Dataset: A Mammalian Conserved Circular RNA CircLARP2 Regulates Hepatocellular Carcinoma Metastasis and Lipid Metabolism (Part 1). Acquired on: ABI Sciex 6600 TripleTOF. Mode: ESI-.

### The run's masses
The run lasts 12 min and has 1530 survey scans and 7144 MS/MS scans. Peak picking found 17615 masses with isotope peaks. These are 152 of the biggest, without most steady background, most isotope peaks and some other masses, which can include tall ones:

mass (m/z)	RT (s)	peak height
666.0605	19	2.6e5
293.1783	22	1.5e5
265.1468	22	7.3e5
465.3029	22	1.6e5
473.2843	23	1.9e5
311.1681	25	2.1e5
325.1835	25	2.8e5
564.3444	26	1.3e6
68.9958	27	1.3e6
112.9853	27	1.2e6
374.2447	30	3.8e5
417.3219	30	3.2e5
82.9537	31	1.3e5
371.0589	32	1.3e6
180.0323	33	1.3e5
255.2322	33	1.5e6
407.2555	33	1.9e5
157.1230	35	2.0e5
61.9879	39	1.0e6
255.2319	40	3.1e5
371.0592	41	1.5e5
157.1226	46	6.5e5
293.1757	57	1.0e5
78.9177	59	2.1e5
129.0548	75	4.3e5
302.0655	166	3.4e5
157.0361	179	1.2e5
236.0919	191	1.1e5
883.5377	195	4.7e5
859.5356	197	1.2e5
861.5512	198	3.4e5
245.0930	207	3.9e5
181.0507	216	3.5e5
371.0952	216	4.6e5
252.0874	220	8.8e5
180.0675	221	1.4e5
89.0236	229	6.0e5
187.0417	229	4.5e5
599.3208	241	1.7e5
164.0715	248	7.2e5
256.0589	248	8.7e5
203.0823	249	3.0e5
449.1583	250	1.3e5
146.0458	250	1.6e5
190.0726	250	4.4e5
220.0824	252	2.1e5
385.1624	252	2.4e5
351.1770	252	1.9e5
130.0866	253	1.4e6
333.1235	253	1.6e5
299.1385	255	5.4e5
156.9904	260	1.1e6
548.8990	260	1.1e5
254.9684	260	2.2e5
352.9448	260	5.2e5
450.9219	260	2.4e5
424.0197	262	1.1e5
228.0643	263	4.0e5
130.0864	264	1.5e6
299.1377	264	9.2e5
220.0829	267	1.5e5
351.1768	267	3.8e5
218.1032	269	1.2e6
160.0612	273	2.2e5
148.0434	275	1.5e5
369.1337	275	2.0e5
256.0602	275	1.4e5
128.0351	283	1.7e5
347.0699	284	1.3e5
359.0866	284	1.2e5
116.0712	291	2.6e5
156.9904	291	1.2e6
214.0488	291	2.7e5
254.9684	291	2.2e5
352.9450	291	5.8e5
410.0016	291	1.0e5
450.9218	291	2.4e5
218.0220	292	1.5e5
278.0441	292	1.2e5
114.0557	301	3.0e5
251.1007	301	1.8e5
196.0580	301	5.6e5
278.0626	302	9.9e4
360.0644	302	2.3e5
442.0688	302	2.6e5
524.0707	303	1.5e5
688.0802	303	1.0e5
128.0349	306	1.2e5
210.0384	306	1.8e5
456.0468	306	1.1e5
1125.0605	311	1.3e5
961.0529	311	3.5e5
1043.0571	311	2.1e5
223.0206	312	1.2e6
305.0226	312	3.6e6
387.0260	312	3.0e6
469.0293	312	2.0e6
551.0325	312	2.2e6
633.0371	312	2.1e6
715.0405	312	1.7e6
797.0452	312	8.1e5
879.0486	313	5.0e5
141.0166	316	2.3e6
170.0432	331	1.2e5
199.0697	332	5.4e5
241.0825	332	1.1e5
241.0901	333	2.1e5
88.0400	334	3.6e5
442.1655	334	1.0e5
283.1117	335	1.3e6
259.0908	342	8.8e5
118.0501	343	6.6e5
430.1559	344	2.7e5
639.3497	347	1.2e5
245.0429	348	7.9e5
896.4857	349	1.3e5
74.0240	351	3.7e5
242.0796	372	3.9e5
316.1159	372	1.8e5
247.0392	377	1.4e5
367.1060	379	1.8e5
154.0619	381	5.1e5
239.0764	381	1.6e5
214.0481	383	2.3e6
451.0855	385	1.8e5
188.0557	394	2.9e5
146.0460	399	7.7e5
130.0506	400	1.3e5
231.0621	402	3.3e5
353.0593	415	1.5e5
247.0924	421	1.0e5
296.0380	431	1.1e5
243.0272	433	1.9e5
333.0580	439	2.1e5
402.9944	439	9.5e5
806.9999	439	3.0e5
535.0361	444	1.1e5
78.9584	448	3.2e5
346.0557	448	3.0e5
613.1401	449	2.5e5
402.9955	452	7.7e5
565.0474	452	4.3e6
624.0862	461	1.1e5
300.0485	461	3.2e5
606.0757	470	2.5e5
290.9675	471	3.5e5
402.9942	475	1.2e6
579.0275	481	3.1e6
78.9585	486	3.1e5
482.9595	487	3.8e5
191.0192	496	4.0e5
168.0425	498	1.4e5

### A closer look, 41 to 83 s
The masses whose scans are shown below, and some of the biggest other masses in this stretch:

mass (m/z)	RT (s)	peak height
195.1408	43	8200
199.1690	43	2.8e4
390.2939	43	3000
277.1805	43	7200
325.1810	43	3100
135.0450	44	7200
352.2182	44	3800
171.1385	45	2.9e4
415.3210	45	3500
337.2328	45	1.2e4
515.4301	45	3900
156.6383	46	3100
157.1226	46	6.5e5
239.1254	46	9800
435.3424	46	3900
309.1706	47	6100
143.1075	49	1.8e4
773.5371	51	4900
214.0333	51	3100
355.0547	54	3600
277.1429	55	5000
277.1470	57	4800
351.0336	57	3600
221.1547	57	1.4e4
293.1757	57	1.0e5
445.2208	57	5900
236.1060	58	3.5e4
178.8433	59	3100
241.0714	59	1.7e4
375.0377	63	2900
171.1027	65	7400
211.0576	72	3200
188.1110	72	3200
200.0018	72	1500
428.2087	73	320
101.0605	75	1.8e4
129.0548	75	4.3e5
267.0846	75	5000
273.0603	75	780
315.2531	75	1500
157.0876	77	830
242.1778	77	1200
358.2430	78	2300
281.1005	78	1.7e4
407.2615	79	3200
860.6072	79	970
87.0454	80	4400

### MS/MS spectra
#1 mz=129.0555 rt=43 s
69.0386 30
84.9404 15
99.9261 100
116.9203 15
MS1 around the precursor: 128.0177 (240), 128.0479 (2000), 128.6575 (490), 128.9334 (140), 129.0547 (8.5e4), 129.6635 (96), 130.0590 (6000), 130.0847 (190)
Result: Ion formula probably C6H9O3-. Some main peaks are unassigned, so the spectrum may be mixed.

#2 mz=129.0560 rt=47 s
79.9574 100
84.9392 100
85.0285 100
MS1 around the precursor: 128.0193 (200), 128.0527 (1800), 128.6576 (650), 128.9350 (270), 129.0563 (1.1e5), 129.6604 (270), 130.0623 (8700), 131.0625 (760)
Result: Ion C6H9O3-, likely [M-H]- of C6H10O3; structure open. Some main peaks are unassigned, so the spectrum may be mixed.

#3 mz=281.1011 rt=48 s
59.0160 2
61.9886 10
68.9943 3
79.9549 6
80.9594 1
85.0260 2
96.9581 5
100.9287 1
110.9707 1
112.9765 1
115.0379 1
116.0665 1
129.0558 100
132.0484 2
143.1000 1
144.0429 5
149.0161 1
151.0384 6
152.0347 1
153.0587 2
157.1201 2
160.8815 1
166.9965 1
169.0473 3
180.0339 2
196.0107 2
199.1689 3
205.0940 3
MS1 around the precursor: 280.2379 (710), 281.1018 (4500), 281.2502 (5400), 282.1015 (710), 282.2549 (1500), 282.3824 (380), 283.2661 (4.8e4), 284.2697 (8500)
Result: Elutes with scan 2, and together they fit one molecule, C6H10O3, as [M-H]- there and [2M+Na-2H]- here. Without that clue: No annotation. The spectrum may be mixed.

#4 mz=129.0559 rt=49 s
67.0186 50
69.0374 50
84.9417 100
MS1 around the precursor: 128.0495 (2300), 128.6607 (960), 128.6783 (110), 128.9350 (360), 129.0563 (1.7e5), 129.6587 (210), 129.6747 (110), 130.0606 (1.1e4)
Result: The ion is C6H9O3-. Some main peaks are unassigned, so the spectrum may be mixed.

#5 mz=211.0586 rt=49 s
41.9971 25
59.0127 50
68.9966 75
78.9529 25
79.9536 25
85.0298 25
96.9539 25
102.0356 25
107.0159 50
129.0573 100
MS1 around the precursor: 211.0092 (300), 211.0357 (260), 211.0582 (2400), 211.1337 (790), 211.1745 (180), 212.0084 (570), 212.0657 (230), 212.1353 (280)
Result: Elutes with scan 2, and the two masses fit one molecule, C6H10O3, as [M-H]- there and [M-H+CH3COONa]- here. Going by this scan only: Low-mass fragments fit 85.0298 C4H5O2-, 59.0127 C2H3O2-.

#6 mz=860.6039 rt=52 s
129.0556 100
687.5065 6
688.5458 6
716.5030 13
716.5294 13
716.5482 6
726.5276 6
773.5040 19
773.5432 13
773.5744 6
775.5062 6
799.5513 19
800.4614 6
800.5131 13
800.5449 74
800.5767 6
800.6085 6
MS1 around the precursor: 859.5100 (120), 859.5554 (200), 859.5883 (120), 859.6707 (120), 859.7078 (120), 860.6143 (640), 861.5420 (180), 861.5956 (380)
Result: Ion formula probably C46H87NO11P-.
Fragment ions:
- 129.0556 C6H9O3-
- 716.5030 C35H75NO11P-
- 775.5062 C41H76O11P-
- 799.5513 C44H80O10P-
- 800.5449 C43H79NO10P-
- 800.5767 C44H83NO9P-

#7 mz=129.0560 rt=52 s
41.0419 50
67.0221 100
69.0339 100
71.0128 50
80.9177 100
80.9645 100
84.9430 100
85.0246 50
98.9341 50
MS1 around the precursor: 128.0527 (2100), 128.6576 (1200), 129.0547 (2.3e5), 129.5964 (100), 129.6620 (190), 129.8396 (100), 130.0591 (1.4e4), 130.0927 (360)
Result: The ion is C6H9O3-. Some main peaks are unassigned, so the spectrum may be mixed.

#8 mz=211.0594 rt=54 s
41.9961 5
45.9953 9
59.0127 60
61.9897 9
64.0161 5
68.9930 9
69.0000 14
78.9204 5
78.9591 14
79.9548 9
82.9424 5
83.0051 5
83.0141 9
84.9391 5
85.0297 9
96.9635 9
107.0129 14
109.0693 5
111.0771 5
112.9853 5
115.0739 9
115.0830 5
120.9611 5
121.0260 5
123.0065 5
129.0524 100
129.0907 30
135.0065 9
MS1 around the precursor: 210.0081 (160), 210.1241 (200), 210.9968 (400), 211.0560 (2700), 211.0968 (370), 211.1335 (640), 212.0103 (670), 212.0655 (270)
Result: Comes out with scan 2, and the two masses fit one molecule, C6H10O3, as [M-H]- there and [M-H+CH3COONa]- here. Without that clue: Low-mass fragments fit 85.0297 C4H5O2-, 83.0141 C4H3O2-, 59.0127 C2H3O2-.

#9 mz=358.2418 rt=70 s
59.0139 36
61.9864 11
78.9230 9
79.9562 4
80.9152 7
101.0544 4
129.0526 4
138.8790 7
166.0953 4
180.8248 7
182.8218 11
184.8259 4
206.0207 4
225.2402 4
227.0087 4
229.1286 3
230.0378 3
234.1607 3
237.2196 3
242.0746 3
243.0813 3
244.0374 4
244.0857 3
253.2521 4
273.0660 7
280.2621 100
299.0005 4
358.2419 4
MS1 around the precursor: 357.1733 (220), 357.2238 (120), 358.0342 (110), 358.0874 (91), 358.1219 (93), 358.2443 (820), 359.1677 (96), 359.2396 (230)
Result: Ion formula probably C19H36NO3S-. The spectrum may be mixed.

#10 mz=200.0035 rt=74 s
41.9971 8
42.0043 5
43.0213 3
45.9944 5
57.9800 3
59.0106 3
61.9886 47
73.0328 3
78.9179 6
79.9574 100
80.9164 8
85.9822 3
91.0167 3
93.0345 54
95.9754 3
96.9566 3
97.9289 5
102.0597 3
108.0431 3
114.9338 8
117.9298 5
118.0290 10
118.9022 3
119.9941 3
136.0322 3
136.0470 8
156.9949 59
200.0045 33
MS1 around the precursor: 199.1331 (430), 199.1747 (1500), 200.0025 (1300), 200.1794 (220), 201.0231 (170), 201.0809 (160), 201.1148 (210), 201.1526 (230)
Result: Ion formula probably C7H6NO4S-.
Fragment ions:
- 93.0345 C6H5O-
- 118.0290 C7H4NO-
- 200.0045 precursor

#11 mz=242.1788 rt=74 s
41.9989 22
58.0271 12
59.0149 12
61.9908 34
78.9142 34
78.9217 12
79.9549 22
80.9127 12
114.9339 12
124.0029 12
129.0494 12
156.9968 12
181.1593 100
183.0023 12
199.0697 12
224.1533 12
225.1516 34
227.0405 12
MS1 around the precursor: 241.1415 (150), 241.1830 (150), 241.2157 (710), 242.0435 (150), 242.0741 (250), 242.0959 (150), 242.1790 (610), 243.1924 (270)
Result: Losses from the precursor: NH3 to 225.1516. Low-mass fragments fit 59.0149 C2H3O2-. The spectrum may be mixed.

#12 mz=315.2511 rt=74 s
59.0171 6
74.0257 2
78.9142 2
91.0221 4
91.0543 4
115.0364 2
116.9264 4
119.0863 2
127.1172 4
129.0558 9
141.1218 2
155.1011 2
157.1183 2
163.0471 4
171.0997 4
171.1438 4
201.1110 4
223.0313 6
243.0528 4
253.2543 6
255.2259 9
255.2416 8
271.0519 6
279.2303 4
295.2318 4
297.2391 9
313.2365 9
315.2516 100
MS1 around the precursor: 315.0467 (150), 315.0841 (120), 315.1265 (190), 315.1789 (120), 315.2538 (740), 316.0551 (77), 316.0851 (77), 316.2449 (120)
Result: Losses from the precursor: H2O to 297.2391, 2 H2O to 279.2303. Low-mass fragments fit 74.0257 C2H4NO2-. Possible markers: 74.0257 (glycinate).

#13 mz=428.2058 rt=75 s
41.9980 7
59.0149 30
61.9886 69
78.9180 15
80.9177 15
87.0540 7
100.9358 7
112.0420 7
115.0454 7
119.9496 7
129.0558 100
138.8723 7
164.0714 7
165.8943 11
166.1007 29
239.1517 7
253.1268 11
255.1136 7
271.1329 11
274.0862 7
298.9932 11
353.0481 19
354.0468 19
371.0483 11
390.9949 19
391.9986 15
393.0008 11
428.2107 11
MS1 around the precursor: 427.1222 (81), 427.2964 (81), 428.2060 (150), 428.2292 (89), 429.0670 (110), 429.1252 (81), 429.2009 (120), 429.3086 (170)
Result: Low-mass fragments fit 59.0149 C2H3O2-. Ranked ion formulas (unconfirmed): C17H35NO9P- 0.13; C24H30NO6- 0.13. The spectrum may be mixed.

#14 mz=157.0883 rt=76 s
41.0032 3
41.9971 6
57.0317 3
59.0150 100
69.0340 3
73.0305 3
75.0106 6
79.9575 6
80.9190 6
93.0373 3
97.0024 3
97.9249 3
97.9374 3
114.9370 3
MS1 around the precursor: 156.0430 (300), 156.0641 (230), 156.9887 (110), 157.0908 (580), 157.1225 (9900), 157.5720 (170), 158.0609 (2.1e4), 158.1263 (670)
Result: Ion C8H13O3-, likely [M-H]- of C8H14O3; structure open.
Fragment ions:
- 59.0150 C2H3O2-

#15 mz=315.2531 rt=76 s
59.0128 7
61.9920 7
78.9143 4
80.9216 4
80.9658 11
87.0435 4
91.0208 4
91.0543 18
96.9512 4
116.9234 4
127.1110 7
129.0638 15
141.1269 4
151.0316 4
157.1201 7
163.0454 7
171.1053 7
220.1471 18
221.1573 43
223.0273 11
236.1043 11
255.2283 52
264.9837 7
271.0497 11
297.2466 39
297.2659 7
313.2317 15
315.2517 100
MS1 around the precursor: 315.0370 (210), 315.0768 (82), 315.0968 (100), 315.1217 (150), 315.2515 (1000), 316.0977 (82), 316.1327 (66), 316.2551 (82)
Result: Ion formula probably C18H35O4-. A better scan would help confirm this. Some main peaks are unassigned, so the spectrum may be mixed.

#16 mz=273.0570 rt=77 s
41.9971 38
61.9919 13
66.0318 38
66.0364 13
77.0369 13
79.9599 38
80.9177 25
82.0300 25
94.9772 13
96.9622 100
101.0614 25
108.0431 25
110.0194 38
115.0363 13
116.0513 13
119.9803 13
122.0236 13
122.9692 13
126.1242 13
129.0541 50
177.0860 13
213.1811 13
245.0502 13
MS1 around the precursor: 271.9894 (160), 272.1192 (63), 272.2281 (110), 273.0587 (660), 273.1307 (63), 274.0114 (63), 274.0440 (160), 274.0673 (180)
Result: Low-mass fragments fit 116.0513 C8H6N-, 101.0614 C5H9O2-, 82.0300 C4H4NO-.

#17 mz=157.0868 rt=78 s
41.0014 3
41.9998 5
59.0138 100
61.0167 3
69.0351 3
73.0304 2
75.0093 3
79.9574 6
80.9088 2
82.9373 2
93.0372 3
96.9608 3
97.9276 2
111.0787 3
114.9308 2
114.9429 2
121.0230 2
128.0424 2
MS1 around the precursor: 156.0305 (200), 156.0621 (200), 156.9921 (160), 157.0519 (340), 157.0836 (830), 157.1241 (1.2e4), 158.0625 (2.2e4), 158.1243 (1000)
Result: Ion formula probably C8H13O3-. This ion alone may not settle the call.
Fragment ions:
- 59.0138 C2H3O2-

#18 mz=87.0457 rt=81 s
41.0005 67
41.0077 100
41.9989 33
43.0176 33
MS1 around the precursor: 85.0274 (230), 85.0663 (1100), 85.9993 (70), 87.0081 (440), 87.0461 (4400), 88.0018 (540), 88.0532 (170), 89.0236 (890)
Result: Ion formula probably C4H7O2-. Some main peaks are unassigned, so the spectrum may be mixed.

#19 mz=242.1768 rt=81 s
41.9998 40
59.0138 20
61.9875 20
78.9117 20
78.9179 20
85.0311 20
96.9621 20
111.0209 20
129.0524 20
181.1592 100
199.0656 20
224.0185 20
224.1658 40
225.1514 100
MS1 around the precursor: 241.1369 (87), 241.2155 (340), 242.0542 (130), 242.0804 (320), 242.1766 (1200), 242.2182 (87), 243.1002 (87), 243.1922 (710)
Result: The ion is C13H24NO3-. A better scan would help confirm this.

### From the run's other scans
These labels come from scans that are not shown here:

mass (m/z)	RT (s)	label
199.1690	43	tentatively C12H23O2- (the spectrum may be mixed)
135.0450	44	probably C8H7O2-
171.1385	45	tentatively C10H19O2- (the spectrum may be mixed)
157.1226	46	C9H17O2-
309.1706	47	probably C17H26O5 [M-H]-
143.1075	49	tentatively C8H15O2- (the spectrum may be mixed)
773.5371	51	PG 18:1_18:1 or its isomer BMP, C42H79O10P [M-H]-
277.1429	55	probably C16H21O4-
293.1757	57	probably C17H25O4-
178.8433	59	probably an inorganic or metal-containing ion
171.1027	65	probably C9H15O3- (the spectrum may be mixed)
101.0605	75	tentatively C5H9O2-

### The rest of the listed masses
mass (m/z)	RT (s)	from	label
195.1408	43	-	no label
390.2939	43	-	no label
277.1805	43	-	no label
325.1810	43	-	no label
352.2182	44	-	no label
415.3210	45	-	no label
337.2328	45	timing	probably [2M+Na-2H]- of the molecule that gives 157.1226 (C9H18O2)
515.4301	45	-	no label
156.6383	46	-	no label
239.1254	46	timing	probably [M-H+CH3COONa]- of the molecule that gives 157.1226 (C9H18O2)
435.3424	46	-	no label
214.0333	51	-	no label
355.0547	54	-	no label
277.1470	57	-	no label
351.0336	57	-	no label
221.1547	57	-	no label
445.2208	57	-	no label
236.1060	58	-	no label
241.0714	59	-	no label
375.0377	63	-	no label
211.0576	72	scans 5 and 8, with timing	probably [M-H+CH3COONa]- of the molecule that gives 129.0548 (C6H10O3)
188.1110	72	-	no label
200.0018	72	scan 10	tentatively C7H6NO4S-
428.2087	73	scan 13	no label
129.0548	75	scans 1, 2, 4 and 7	probably C6H10O3 [M-H]- (the spectrum may be mixed)
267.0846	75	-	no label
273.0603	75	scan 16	no label
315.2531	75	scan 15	tentatively C18H35O4- (the spectrum may be mixed)
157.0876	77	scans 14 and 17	probably C8H14O3 [M-H]-
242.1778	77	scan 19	probably C13H24NO3-
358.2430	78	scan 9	tentatively C19H36NO3S- (the spectrum may be mixed)
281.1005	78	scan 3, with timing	probably [2M+Na-2H]- of the molecule that gives 129.0548 (C6H10O3)
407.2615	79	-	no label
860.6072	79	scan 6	tentatively C46H87NO11P-
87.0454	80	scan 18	tentatively C4H7O2- (the spectrum may be mixed)

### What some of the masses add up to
- At 46 s, 3 masses probably come from one molecule, C9H18O2: 157.1226 [M-H]-, 239.1254 [M-H+CH3COONa]- and 337.2328 [2M+Na-2H]-.
- At 75 s, 3 masses probably come from one molecule, C6H10O3: 129.0548 [M-H]-, 211.0576 [M-H+CH3COONa]- and 281.1005 [2M+Na-2H]-.